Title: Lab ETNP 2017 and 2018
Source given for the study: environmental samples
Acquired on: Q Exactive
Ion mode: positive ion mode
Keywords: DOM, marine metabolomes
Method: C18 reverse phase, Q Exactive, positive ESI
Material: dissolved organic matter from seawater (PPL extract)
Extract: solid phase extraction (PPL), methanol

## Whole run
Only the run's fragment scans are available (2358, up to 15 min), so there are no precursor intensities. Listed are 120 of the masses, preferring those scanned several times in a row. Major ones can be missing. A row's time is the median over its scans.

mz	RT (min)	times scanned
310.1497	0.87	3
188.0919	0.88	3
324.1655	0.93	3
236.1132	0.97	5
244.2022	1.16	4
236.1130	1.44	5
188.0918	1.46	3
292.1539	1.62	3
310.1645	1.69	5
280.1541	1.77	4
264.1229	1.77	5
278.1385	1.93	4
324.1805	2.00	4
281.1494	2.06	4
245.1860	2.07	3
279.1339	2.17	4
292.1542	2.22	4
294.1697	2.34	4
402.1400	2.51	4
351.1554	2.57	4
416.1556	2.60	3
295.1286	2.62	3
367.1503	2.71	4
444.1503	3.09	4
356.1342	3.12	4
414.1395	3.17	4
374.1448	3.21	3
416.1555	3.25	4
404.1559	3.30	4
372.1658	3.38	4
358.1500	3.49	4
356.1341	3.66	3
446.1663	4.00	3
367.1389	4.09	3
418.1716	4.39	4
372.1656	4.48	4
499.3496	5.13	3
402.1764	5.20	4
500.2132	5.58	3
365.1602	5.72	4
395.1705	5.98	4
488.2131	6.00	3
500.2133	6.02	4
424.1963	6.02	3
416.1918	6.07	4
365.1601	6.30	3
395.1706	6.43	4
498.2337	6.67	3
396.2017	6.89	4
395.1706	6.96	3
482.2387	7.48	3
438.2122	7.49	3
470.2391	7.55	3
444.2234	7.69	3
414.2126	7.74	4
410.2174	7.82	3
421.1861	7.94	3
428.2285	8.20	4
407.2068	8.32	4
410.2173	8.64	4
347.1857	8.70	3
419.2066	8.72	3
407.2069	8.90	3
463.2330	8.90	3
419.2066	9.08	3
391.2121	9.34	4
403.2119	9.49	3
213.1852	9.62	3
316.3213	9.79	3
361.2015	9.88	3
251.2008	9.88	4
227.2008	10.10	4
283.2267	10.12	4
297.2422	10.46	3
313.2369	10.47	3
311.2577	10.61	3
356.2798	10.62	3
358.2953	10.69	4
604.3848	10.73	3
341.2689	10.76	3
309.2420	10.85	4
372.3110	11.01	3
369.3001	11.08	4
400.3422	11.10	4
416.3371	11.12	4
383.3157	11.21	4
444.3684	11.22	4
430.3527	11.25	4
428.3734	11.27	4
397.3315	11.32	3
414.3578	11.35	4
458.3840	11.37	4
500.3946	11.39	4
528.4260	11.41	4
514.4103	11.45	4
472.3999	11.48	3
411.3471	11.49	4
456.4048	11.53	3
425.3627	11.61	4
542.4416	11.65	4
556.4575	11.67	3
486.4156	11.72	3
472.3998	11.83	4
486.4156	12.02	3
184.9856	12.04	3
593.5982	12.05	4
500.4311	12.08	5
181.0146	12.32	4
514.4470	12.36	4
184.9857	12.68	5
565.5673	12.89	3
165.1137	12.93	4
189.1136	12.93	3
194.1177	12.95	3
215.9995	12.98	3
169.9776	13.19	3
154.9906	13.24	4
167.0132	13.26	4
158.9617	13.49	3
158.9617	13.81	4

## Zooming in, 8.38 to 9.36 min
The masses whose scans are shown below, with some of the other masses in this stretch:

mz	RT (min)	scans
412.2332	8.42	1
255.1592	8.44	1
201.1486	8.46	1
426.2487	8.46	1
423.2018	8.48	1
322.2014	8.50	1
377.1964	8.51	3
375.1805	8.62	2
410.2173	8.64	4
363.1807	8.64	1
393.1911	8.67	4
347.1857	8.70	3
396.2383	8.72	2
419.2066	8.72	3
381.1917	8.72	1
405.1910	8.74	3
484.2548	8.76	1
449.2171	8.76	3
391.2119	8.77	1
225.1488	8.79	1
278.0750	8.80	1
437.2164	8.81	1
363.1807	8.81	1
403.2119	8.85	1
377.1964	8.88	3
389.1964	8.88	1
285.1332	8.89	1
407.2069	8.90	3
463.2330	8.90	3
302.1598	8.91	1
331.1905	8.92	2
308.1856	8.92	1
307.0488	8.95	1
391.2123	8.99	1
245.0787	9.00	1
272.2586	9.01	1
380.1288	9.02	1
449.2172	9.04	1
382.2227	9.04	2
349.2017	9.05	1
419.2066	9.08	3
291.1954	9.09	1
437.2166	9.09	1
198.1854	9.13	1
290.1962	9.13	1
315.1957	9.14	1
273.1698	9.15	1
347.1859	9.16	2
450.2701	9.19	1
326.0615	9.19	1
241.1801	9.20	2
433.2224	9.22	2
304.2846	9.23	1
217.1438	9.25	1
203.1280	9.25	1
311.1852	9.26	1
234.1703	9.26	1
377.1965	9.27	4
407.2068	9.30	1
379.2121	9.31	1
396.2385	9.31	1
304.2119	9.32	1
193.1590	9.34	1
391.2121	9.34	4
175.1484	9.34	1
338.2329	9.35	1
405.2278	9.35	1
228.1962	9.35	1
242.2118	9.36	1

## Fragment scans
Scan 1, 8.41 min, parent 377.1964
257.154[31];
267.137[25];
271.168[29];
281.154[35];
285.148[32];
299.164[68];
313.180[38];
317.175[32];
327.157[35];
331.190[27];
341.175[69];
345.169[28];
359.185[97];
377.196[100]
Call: The ion is C21H29O6+. Likely class: Prenol lipids.
Assigned peaks:
  257.154 C17H21O2+ loss of C4H8O4
  267.137 C18H19O2+
  271.168 C18H23O2+ loss of C3H6O4
  281.154 C19H21O2+
  285.148 C18H21O3+ loss of C3H8O3
  299.164 C19H23O3+ loss of C2H6O3
  313.180 C20H25O3+ loss of CH2O2 + H2O
  317.175 C19H25O4+ loss of C2H4O2
  327.157 C20H23O4+
  331.190 C20H27O4+ loss of CH2O2
  341.175 C21H25O4+ loss of 2 H2O
  345.169 C20H25O5+ loss of CH4O
  359.185 C21H27O5+ loss of H2O
  377.196 precursor

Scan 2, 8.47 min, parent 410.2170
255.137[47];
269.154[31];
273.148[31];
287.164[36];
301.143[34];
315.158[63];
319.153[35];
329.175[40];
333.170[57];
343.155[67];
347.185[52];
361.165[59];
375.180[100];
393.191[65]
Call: C21H32NO7+; most likely C21H28O7 as [M+NH4]+. No structure assigned.
Assigned peaks:
  269.154 C18H21O2+
  273.148 C17H21O3+ loss of C4H11NO4
  287.164 C18H23O3+ loss of C3H9NO4
  301.143 C18H21O4+
  315.158 C19H23O4+
  319.153 C18H23O5+ loss of C3H9NO2
  329.175 C20H25O4+
  333.170 C19H25O5+ loss of C2H7NO2
  343.155 C20H23O5+
  347.185 C20H27O5+ loss of CH5NO2
  361.165 C20H25O6+
  375.180 C21H27O6+ loss of H2O + NH3
  393.191 C21H29O7+ loss of NH3

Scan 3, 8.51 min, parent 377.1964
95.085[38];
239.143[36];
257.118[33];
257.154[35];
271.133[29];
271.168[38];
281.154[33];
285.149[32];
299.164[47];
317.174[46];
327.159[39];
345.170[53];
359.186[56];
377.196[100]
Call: The ion is C21H29O6+.
Assigned peaks:
  95.085 C7H11+
  239.143 C17H19O+ loss of C4H10O5
  257.118 C16H17O3+ loss of C5H12O3
  257.154 C17H21O2+ loss of C4H8O4
  271.133 C17H19O3+ loss of C4H10O3
  271.168 C18H23O2+ loss of C3H6O4
  281.154 C19H21O2+
  285.149 C18H21O3+ loss of C3H8O3
  299.164 C19H23O3+ loss of C2H6O3
  317.174 C19H25O4+ loss of C2H4O2
  327.159 C20H23O4+
  345.170 C20H25O5+ loss of CH4O
  359.186 C21H27O5+ loss of H2O
  377.196 precursor

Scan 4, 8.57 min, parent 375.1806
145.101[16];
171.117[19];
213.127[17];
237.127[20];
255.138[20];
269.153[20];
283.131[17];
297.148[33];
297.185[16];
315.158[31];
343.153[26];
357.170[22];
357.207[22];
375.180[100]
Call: Comes out with scan 2, and together they fit one molecule, C21H28O7, as [M+NH4]+ there and [M+H-H2O]+ here. That would make the ion C21H27O6+.
Assigned peaks:
  145.101 C11H13+
  171.117 C13H15+
  213.127 C15H17O+ loss of C6H10O5
  237.127 C17H17O+ loss of C4H10O5
  255.138 C17H19O2+ loss of C4H8O4
  269.153 C18H21O2+ loss of C3H6O4
  297.148 C19H21O3+ loss of C2H6O3
  297.185 C20H25O2+ loss of CH2O4
  315.158 C19H23O4+ loss of C2H4O2
  343.153 C20H23O5+ loss of CH4O
  357.170 C21H25O5+ loss of H2O
  375.180 precursor

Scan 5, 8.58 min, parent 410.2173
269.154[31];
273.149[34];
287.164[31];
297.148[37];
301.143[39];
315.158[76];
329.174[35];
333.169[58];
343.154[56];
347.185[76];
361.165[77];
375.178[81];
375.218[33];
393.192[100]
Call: C21H32NO7+; most likely C21H28O7 as [M+NH4]+. No structure assigned.
Assigned peaks:
  269.154 C18H21O2+
  273.149 C17H21O3+ loss of C4H11NO4
  287.164 C18H23O3+ loss of C3H9NO4
  297.148 C19H21O3+
  301.143 C18H21O4+
  315.158 C19H23O4+
  329.174 C20H25O4+
  333.169 C19H25O5+ loss of C2H7NO2
  343.154 C20H23O5+
  347.185 C20H27O5+ loss of CH5NO2
  361.165 C20H25O6+
  393.192 C21H29O7+ loss of NH3

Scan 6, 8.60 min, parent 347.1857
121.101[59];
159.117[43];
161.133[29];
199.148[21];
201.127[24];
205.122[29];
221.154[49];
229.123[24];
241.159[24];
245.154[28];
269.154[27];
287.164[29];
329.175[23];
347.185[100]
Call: The ion is C20H27O5+.
Assigned peaks:
  121.101 C9H13+
  159.117 C12H15+ loss of C8H12O5
  161.133 C12H17+ loss of C8H10O5
  199.148 C15H19+ loss of C5H8O5
  201.127 C14H17O+ loss of C6H10O4
  205.122 C13H17O2+ loss of C7H10O3
  221.154 C14H21O2+ loss of C6H6O3
  229.123 C15H17O2+ loss of C5H10O3
  241.159 C17H21O+ loss of C3H6O4
  245.154 C16H21O2+ loss of C4H6O3
  269.154 C18H21O2+ loss of C2H6O3
  287.164 C18H23O3+ loss of C2H4O2
  329.175 C20H25O4+ loss of H2O
  347.185 precursor

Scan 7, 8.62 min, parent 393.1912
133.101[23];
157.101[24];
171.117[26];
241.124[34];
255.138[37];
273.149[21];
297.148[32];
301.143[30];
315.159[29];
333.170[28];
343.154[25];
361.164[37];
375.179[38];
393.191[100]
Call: The ion is C21H29O7+.
Assigned peaks:
  133.101 C10H13+
  157.101 C12H13+
  171.117 C13H15+
  255.138 C17H19O2+ loss of C4H10O5
  273.149 C17H21O3+ loss of C4H8O4
  297.148 C19H21O3+
  301.143 C18H21O4+ loss of C3H8O3
  315.159 C19H23O4+ loss of C2H6O3
  333.170 C19H25O5+ loss of C2H4O2
  343.154 C20H23O5+
  361.164 C20H25O6+ loss of CH4O
  375.179 C21H27O6+ loss of H2O
  393.191 precursor

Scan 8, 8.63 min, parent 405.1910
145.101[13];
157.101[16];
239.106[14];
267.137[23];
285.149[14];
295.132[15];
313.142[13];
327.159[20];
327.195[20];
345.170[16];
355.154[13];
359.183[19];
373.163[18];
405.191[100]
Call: C22H29O7+; most likely C22H28O7 as [M+H]+. No structure assigned.
Assigned peaks:
  145.101 C11H13+
  157.101 C12H13+
  239.106 C16H15O2+ loss of C6H14O5
  267.137 C18H19O2+ loss of C4H10O5
  285.149 C18H21O3+ loss of C4H8O4
  295.132 C19H19O3+
  313.142 C19H21O4+ loss of C3H8O3
  327.159 C20H23O4+ loss of C2H6O3
  327.195 C21H27O3+ loss of CH2O4
  345.170 C20H25O5+ loss of C2H4O2
  355.154 C21H23O5+
  373.163 C21H25O6+ loss of CH4O
  405.191 precursor
Ranked candidates for C22H28O7 [M+H]+:
  COC(=O)C1CC(OC)C(=O)C2C1(C)CCC1C(=O)OC(c3ccoc3)CC12C (26%)
  not listed (74%)

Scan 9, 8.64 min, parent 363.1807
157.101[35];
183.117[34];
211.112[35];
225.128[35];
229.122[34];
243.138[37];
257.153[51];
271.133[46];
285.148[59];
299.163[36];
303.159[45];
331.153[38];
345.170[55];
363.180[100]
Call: C20H27O6+; most likely C20H26O6 as [M+H]+. No structure assigned.
Assigned peaks:
  157.101 C12H13+
  183.117 C14H15+ loss of C6H12O6
  211.112 C15H15O+ loss of C5H12O5
  225.128 C16H17O+ loss of C4H10O5
  229.122 C15H17O2+ loss of C5H10O4
  243.138 C16H19O2+ loss of C4H8O4
  257.153 C17H21O2+ loss of C3H6O4
  271.133 C17H19O3+ loss of C3H8O3
  285.148 C18H21O3+ loss of C2H6O3
  299.163 C19H23O3+ loss of CH2O2 + H2O
  303.159 C18H23O4+ loss of C2H4O2
  331.153 C19H23O5+ loss of CH4O
  345.170 C20H25O5+ loss of H2O
  363.180 precursor

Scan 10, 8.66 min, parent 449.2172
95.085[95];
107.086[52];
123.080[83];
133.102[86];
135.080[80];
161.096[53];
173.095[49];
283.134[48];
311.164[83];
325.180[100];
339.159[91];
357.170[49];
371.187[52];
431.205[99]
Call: C24H33O8+; most likely C24H32O8 as [M+H]+. No structure assigned.
Assigned peaks:
  95.085 C7H11+
  107.086 C8H11+
  123.080 C8H11O+
  133.102 C10H13+
  135.080 C9H11O+
  161.096 C11H13O+
  173.095 C12H13O+
  283.134 C18H19O3+ loss of C6H14O5
  311.164 C20H23O3+ loss of C4H10O5
  325.180 C21H25O3+ loss of C3H8O5
  339.159 C21H23O4+
  357.170 C21H25O5+ loss of C3H8O3
  371.187 C22H27O5+ loss of C2H6O3
  431.205 C24H31O7+ loss of H2O

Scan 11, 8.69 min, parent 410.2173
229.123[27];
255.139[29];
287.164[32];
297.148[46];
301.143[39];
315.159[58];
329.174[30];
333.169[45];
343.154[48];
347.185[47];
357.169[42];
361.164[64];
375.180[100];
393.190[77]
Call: C21H32NO7+; most likely C21H28O7 as [M+NH4]+. No structure assigned.
Assigned peaks:
  229.123 C15H17O2+ loss of C6H15NO5
  287.164 C18H23O3+ loss of C3H9NO4
  297.148 C19H21O3+
  301.143 C18H21O4+
  315.159 C19H23O4+
  329.174 C20H25O4+
  333.169 C19H25O5+ loss of C2H7NO2
  343.154 C20H23O5+
  347.185 C20H27O5+ loss of CH5NO2
  357.169 C21H25O5+ loss of 2 H2O + NH3
  361.164 C20H25O6+
  375.180 C21H27O6+ loss of H2O + NH3
  393.190 C21H29O7+ loss of NH3

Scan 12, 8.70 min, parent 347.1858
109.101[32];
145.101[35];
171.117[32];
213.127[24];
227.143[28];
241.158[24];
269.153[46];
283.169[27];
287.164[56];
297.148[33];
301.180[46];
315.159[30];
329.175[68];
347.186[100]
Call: The ion is C20H27O5+.
Assigned peaks:
  109.101 C8H13+
  145.101 C11H13+
  171.117 C13H15+ loss of C7H12O5
  213.127 C15H17O+ loss of C5H10O4
  227.143 C16H19O+ loss of C4H8O4
  241.158 C17H21O+ loss of C3H6O4
  269.153 C18H21O2+ loss of C2H6O3
  283.169 C19H23O2+ loss of CH2O2 + H2O
  287.164 C18H23O3+ loss of C2H4O2
  297.148 C19H21O3+
  301.180 C19H25O3+ loss of CH2O2
  315.159 C19H23O4+ loss of CH4O
  329.175 C20H25O4+ loss of H2O
  347.186 precursor

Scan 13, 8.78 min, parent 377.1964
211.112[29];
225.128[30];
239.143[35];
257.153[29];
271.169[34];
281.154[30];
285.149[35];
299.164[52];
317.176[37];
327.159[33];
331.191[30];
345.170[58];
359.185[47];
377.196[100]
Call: The ion is C21H29O6+.
Assigned peaks:
  211.112 C15H15O+ loss of C6H14O5
  225.128 C16H17O+ loss of C5H12O5
  239.143 C17H19O+ loss of C4H10O5
  257.153 C17H21O2+ loss of C4H8O4
  271.169 C18H23O2+ loss of C3H6O4
  281.154 C19H21O2+
  285.149 C18H21O3+ loss of C3H8O3
  299.164 C19H23O3+ loss of C2H6O3
  317.176 C19H25O4+ loss of C2H4O2
  327.159 C20H23O4+
  331.191 C20H27O4+ loss of CH2O2
  345.170 C20H25O5+ loss of CH4O
  359.185 C21H27O5+ loss of H2O
  377.196 precursor

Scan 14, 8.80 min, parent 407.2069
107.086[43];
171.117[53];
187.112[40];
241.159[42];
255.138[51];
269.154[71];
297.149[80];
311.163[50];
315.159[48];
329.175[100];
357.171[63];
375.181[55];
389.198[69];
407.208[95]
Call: C22H31O7+; most likely C22H30O7 as [M+H]+. No structure assigned.
Assigned peaks:
  107.086 C8H11+
  171.117 C13H15+
  187.112 C13H15O+
  241.159 C17H21O+ loss of C5H10O6
  255.138 C17H19O2+ loss of C5H12O5
  269.154 C18H21O2+ loss of C4H10O5
  297.149 C19H21O3+
  311.163 C20H23O3+
  315.159 C19H23O4+ loss of C3H8O3
  329.175 C20H25O4+ loss of C2H6O3
  357.171 C21H25O5+
  375.181 C21H27O6+ loss of CH4O
  389.198 C22H29O6+ loss of H2O
  407.208 precursor

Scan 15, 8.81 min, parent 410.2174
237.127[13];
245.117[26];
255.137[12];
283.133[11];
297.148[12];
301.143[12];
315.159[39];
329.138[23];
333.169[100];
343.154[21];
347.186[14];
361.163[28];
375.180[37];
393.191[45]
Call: C21H32NO7+; most likely C21H28O7 as [M+NH4]+. No structure assigned.
Assigned peaks:
  245.117 C15H17O3+ loss of C6H15NO4
  283.133 C18H19O3+
  297.148 C19H21O3+
  301.143 C18H21O4+
  315.159 C19H23O4+
  329.138 C19H21O5+
  333.169 C19H25O5+ loss of C2H7NO2
  343.154 C20H23O5+
  347.186 C20H27O5+ loss of CH5NO2
  361.163 C20H25O6+
  375.180 C21H27O6+ loss of H2O + NH3
  393.191 C21H29O7+ loss of NH3

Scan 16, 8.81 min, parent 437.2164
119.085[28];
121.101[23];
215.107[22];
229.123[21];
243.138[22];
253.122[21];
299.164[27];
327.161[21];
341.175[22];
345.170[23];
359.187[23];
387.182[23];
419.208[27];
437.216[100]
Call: Best ion formula, uncertain: C23H33O8+.
Assigned peaks:
  119.085 C9H11+
  121.101 C9H13+
  215.107 C14H15O2+
  229.123 C15H17O2+
  243.138 C16H19O2+ loss of C7H14O6
  299.164 C19H23O3+ loss of C4H10O5
  327.161 C20H23O4+
  341.175 C21H25O4+
  345.170 C20H25O5+ loss of C3H8O3
  359.187 C21H27O5+ loss of C2H6O3
  387.182 C22H27O6+
  419.208 C23H31O7+ loss of H2O
  437.216 precursor

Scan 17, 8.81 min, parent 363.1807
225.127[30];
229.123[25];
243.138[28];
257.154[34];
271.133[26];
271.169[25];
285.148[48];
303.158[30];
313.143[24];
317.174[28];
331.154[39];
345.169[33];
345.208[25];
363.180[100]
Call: C20H27O6+; most likely C20H26O6 as [M+H]+. No structure assigned.
Assigned peaks:
  225.127 C16H17O+ loss of C4H10O5
  229.123 C15H17O2+ loss of C5H10O4
  243.138 C16H19O2+ loss of C4H8O4
  257.154 C17H21O2+ loss of C3H6O4
  271.133 C17H19O3+ loss of C3H8O3
  271.169 C18H23O2+ loss of C2H4O4
  285.148 C18H21O3+ loss of C2H6O3
  303.158 C18H23O4+ loss of C2H4O2
  313.143 C19H21O4+
  317.174 C19H25O4+ loss of CH2O2
  331.154 C19H23O5+ loss of CH4O
  345.169 C20H25O5+ loss of H2O
  363.180 precursor

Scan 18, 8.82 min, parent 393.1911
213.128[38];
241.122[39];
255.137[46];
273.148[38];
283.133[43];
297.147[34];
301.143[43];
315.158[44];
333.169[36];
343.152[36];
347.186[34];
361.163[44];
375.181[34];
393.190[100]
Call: The ion is C21H29O7+.
Assigned peaks:
  213.128 C15H17O+ loss of C6H12O6
  241.122 C16H17O2+ loss of C5H12O5
  255.137 C17H19O2+ loss of C4H10O5
  273.148 C17H21O3+ loss of C4H8O4
  283.133 C18H19O3+
  297.147 C19H21O3+
  301.143 C18H21O4+ loss of C3H8O3
  315.158 C19H23O4+ loss of C2H6O3
  333.169 C19H25O5+ loss of C2H4O2
  343.152 C20H23O5+
  347.186 C20H27O5+ loss of CH2O2
  361.163 C20H25O6+ loss of CH4O
  375.181 C21H27O6+ loss of H2O
  393.190 precursor

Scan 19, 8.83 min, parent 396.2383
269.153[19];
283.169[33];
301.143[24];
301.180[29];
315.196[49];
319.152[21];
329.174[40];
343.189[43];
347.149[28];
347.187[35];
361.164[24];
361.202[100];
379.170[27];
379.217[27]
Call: C21H34NO6+; most likely C21H30O6 as [M+NH4]+. No structure assigned.
Assigned peaks:
  269.153 C18H21O2+
  283.169 C19H23O2+
  301.143 C18H21O4+
  301.180 C19H25O3+
  315.196 C20H27O3+
  319.152 C18H23O5+
  329.174 C20H25O4+
  343.189 C21H27O4+ loss of 2 H2O + NH3
  347.187 C20H27O5+
  361.202 C21H29O5+ loss of H2O + NH3

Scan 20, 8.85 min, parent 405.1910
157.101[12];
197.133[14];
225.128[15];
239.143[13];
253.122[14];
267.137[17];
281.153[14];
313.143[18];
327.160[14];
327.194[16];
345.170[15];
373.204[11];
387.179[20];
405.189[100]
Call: C22H29O7+; most likely C22H28O7 as [M+H]+. No structure assigned.
Assigned peaks:
  157.101 C12H13+
  197.133 C15H17+
  225.128 C16H17O+ loss of C6H12O6
  239.143 C17H19O+ loss of C5H10O6
  253.122 C17H17O2+ loss of C5H12O5
  267.137 C18H19O2+ loss of C4H10O5
  281.153 C19H21O2+ loss of C3H8O5
  313.143 C19H21O4+ loss of C3H8O3
  327.160 C20H23O4+ loss of C2H6O3
  327.194 C21H27O3+ loss of CH2O4
  345.170 C20H25O5+ loss of C2H4O2
  387.179 C22H27O6+ loss of H2O
  405.189 precursor

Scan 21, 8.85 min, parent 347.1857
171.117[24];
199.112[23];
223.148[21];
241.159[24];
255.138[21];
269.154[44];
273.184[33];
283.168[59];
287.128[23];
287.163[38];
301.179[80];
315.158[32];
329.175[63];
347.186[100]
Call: The ion is C20H27O5+.
Assigned peaks:
  171.117 C13H15+ loss of C7H12O5
  199.112 C14H15O+ loss of C6H12O4
  223.148 C17H19+ loss of C3H8O5
  241.159 C17H21O+ loss of C3H6O4
  255.138 C17H19O2+ loss of C3H8O3
  269.154 C18H21O2+ loss of C2H6O3
  273.184 C18H25O2+ loss of C2H2O3
  283.168 C19H23O2+ loss of CH2O2 + H2O
  287.128 C17H19O4+ loss of C3H8O
  287.163 C18H23O3+ loss of C2H4O2
  301.179 C19H25O3+ loss of CH2O2
  315.158 C19H23O4+ loss of CH4O
  329.175 C20H25O4+ loss of H2O
  347.186 precursor

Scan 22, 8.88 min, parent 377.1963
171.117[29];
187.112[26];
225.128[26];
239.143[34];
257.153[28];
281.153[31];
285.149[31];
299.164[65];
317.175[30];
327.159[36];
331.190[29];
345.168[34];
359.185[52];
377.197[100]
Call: C21H29O6+; most likely C21H28O6 as [M+H]+. No structure assigned.
Assigned peaks:
  171.117 C13H15+
  187.112 C13H15O+ loss of C8H14O5
  225.128 C16H17O+ loss of C5H12O5
  239.143 C17H19O+ loss of C4H10O5
  257.153 C17H21O2+ loss of C4H8O4
  281.153 C19H21O2+
  285.149 C18H21O3+ loss of C3H8O3
  299.164 C19H23O3+ loss of C2H6O3
  317.175 C19H25O4+ loss of C2H4O2
  327.159 C20H23O4+
  331.190 C20H27O4+ loss of CH2O2
  345.168 C20H25O5+ loss of CH4O
  359.185 C21H27O5+ loss of H2O
  377.197 precursor

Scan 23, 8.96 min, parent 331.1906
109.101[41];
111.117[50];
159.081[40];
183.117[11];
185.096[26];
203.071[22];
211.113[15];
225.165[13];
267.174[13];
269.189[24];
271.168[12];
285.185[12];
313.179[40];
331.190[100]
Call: The ion is C20H27O4+.
Assigned peaks:
  109.101 C8H13+
  111.117 C8H15+
  159.081 C11H11O+ loss of C9H16O3
  183.117 C14H15+ loss of C6H12O4
  185.096 C13H13O+ loss of C7H14O3
  203.071 C12H11O3+ loss of C8H16O
  211.113 C15H15O+ loss of C5H12O3
  267.174 C19H23O+ loss of CH2O2 + H2O
  269.189 C19H25O+ loss of CH2O3
  271.168 C18H23O2+ loss of C2H4O2
  285.185 C19H25O2+ loss of CH2O2
  313.179 C20H25O3+ loss of H2O
  331.190 precursor

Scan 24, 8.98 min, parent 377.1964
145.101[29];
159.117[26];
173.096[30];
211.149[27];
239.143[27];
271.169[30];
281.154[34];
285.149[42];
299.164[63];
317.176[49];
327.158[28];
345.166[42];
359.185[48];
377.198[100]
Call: C21H29O6+; most likely C21H28O6 as [M+H]+. No structure assigned.
Assigned peaks:
  145.101 C11H13+
  159.117 C12H15+
  173.096 C12H13O+
  211.149 C16H19+ loss of C5H10O6
  239.143 C17H19O+ loss of C4H10O5
  271.169 C18H23O2+ loss of C3H6O4
  281.154 C19H21O2+
  285.149 C18H21O3+ loss of C3H8O3
  299.164 C19H23O3+ loss of C2H6O3
  317.176 C19H25O4+ loss of C2H4O2
  327.158 C20H23O4+
  359.185 C21H27O5+ loss of H2O
  377.198 precursor

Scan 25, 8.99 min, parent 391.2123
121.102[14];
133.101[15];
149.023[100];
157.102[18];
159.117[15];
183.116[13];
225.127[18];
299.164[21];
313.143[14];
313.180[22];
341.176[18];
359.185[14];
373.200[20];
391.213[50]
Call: The ion is C22H31O6+.
Assigned peaks:
  121.102 C9H13+
  133.101 C10H13+
  149.023 C8H5O3+
  157.102 C12H13+
  159.117 C12H15+
  183.116 C14H15+
  225.127 C16H17O+ loss of C6H14O5
  299.164 C19H23O3+ loss of C3H8O3
  313.143 C19H21O4+
  313.180 C20H25O3+ loss of C2H6O3
  341.176 C21H25O4+
  359.185 C21H27O5+ loss of CH4O
  373.200 C22H29O5+ loss of H2O
  391.213 precursor

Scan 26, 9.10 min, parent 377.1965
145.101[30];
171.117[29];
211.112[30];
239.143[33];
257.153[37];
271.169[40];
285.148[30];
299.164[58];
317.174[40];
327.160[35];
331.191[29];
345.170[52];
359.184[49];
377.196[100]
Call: C21H29O6+; most likely C21H28O6 as [M+H]+. No structure assigned.
Assigned peaks:
  145.101 C11H13+
  171.117 C13H15+
  211.112 C15H15O+ loss of C6H14O5
  239.143 C17H19O+ loss of C4H10O5
  257.153 C17H21O2+ loss of C4H8O4
  271.169 C18H23O2+ loss of C3H6O4
  285.148 C18H21O3+ loss of C3H8O3
  299.164 C19H23O3+ loss of C2H6O3
  317.174 C19H25O4+ loss of C2H4O2
  327.160 C20H23O4+
  331.191 C20H27O4+ loss of CH2O2
  345.170 C20H25O5+ loss of CH4O
  359.184 C21H27O5+ loss of H2O
  377.196 precursor

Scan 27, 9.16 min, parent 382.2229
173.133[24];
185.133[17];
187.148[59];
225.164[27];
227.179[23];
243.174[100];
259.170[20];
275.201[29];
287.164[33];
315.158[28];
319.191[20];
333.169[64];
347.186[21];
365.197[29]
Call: C20H32NO6+; most likely C20H28O6 as [M+NH4]+. No structure assigned.
Assigned peaks:
  173.133 C13H17+
  185.133 C14H17+ loss of C6H15NO6
  187.148 C14H19+ loss of C6H13NO6
  225.164 C17H21+
  227.179 C17H23+ loss of C3H9NO6
  243.174 C17H23O+ loss of C3H9NO5
  259.170 C17H23O2+ loss of C3H9NO4
  275.201 C18H27O2+ loss of C2H5NO4
  287.164 C18H23O3+
  315.158 C19H23O4+
  319.191 C19H27O4+ loss of CH5NO2
  333.169 C19H25O5+
  347.186 C20H27O5+ loss of H2O + NH3
  365.197 C20H29O6+ loss of NH3

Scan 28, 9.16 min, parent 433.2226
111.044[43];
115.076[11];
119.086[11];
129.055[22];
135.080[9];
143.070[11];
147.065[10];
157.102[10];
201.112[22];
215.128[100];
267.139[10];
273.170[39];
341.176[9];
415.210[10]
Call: The ion is C24H33O7+.
Assigned peaks:
  111.044 C6H7O2+
  115.076 C6H11O2+
  119.086 C9H11+
  129.055 C6H9O3+
  135.080 C9H11O+
  143.070 C7H11O3+
  147.065 C6H11O4+
  157.102 C12H13+
  201.112 C10H17O4+
  215.128 C11H19O4+
  267.139 C18H19O2+ loss of C6H14O5
  273.170 C14H25O5+ loss of C10H8O2
  341.176 C21H25O4+ loss of C3H8O3
  415.210 C24H31O6+ loss of H2O

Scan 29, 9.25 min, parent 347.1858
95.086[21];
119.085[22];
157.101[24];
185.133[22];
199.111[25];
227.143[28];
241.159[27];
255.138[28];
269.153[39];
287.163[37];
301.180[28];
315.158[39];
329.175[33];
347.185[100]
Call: The ion is C20H27O5+.
Assigned peaks:
  95.086 C7H11+
  119.085 C9H11+
  157.101 C12H13+ loss of C8H14O5
  185.133 C14H17+ loss of C6H10O5
  199.111 C14H15O+ loss of C6H12O4
  227.143 C16H19O+ loss of C4H8O4
  241.159 C17H21O+ loss of C3H6O4
  255.138 C17H19O2+ loss of C3H8O3
  269.153 C18H21O2+ loss of C2H6O3
  287.163 C18H23O3+ loss of C2H4O2
  301.180 C19H25O3+ loss of CH2O2
  315.158 C19H23O4+ loss of CH4O
  329.175 C20H25O4+ loss of H2O
  347.185 precursor

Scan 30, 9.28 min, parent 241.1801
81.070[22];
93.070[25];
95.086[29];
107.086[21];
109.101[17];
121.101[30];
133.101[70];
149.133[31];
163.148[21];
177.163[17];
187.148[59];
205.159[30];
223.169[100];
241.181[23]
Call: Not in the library, but it fragments like FA 18:2;O offset by -56.0626 = -C4H8. 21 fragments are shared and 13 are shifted. That gives C14H24O3 ([M+H]+). The formula is firmer than the structure.
Assigned peaks:
  81.070 C6H9+ loss of C8H16O3
  93.070 C7H9+ loss of C7H16O3
  95.086 C7H11+ loss of C7H14O3
  107.086 C8H11+ loss of C6H14O3
  109.101 C8H13+ loss of C6H12O3
  121.101 C9H13+ loss of C5H12O3
  149.133 C11H17+ loss of C3H8O3
  163.148 C12H19+ loss of C2H6O3
  177.163 C13H21+ loss of CH2O2 + H2O
  187.148 C14H19+ loss of 3 H2O
  205.159 C14H21O+ loss of 2 H2O
  223.169 C14H23O2+ loss of H2O
  241.181 precursor

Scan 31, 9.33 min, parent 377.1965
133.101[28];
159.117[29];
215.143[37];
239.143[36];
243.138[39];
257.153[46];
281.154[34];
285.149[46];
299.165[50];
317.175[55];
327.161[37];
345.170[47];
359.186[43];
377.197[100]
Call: The ion is C21H29O6+.
Assigned peaks:
  133.101 C10H13+
  159.117 C12H15+
  215.143 C15H19O+ loss of C6H10O5
  239.143 C17H19O+ loss of C4H10O5
  243.138 C16H19O2+ loss of C5H10O4
  257.153 C17H21O2+ loss of C4H8O4
  281.154 C19H21O2+
  285.149 C18H21O3+ loss of C3H8O3
  299.165 C19H23O3+ loss of C2H6O3
  317.175 C19H25O4+ loss of C2H4O2
  327.161 C20H23O4+
  345.170 C20H25O5+ loss of CH4O
  359.186 C21H27O5+ loss of H2O
  377.197 precursor

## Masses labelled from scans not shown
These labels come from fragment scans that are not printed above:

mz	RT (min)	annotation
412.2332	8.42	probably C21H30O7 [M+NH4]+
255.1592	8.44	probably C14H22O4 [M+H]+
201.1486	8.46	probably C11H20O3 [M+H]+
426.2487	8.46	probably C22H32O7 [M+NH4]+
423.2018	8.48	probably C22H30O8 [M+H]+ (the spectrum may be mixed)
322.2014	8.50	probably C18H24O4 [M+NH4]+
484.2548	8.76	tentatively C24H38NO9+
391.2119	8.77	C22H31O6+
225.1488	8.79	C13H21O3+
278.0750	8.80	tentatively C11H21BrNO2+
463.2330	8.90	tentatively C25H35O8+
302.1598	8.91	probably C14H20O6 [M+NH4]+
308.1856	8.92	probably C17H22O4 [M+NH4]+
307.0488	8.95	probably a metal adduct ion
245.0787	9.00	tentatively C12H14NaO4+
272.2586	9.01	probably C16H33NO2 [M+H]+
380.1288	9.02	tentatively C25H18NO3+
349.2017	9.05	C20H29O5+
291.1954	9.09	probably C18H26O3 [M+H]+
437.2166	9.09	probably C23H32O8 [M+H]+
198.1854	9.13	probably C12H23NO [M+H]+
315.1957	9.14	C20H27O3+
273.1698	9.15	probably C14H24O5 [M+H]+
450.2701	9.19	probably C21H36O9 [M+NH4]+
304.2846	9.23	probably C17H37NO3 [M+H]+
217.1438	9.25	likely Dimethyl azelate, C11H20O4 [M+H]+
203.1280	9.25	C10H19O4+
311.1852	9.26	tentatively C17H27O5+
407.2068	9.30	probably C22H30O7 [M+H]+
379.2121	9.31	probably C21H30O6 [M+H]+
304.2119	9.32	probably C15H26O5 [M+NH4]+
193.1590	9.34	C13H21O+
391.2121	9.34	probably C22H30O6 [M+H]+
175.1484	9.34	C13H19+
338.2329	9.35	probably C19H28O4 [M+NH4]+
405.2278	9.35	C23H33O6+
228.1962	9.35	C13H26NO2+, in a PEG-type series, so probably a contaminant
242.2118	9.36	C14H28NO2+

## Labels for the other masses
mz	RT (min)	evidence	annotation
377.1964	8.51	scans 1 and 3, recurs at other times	C21H29O6+ (perhaps background, or a peak's tail)
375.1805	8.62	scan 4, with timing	probably [M+H-H2O]+ of the molecule that gives 410.2173 (C21H28O7)
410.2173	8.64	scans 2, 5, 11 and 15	probably C21H28O7 [M+NH4]+
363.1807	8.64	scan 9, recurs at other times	probably C20H26O6 [M+H]+ (perhaps background, or a peak's tail)
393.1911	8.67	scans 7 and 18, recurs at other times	C21H29O7+ (perhaps background, or a peak's tail)
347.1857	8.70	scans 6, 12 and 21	C20H27O5+
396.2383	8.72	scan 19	probably C21H30O6 [M+NH4]+
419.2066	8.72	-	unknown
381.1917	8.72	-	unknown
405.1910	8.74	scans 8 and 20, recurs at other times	probably C22H28O7 [M+H]+ (perhaps background, or a peak's tail)
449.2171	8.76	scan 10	probably C24H32O8 [M+H]+
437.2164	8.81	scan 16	tentatively C23H33O8+
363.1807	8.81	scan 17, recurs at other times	probably C20H26O6 [M+H]+ (perhaps background, or a peak's tail)
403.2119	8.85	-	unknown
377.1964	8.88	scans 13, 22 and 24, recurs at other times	probably C21H28O6 [M+H]+ (perhaps background, or a peak's tail)
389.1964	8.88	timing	probably [M+H-H2O]+ of the molecule that gives 407.2069 (C22H30O7)
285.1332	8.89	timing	probably [M+H]+ of the molecule that gives 302.1598 (C14H20O6)
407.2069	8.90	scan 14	probably C22H30O7 [M+H]+
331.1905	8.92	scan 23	C20H27O4+
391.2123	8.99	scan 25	C22H31O6+
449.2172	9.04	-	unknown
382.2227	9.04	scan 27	probably C20H28O6 [M+NH4]+
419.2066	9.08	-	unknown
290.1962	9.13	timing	probably [M+NH4]+ of the molecule that gives 273.1698 (C14H24O5)
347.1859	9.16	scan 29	C20H27O5+
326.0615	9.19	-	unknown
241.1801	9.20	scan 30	probably C14H24O3 [M+H]+
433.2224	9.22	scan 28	C24H33O7+
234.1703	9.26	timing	probably [M+NH4]+ of the molecule that gives 217.1438 (likely Dimethyl azelate)
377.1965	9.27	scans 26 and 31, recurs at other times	probably C21H28O6 [M+H]+ (perhaps background, or a peak's tail)
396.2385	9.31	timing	probably [M+NH4]+ of the molecule that gives 379.2121 (C21H30O6)

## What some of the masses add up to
- At 8.64 min, 2 masses probably come from one molecule, C21H28O7: 410.2173 [M+NH4]+ and 375.1805 [M+H-H2O]+.
- At 8.90 min, 2 masses probably come from one molecule, C22H30O7: 407.2069 [M+H]+ and 389.1964 [M+H-H2O]+.
- At 8.91 min, 2 masses probably come from one molecule, C14H20O6: 302.1598 [M+NH4]+ and 285.1332 [M+H]+.
- At 9.15 min, 2 masses probably come from one molecule, C14H24O5: 273.1698 [M+H]+ and 290.1962 [M+NH4]+.
- At 9.25 min, 2 masses probably come from one molecule, likely Dimethyl azelate (C11H20O4): 217.1438 [M+H]+ and 234.1703 [M+NH4]+.
- At 9.31 min, 2 masses probably come from one molecule, C21H30O6: 379.2121 [M+H]+ and 396.2385 [M+NH4]+.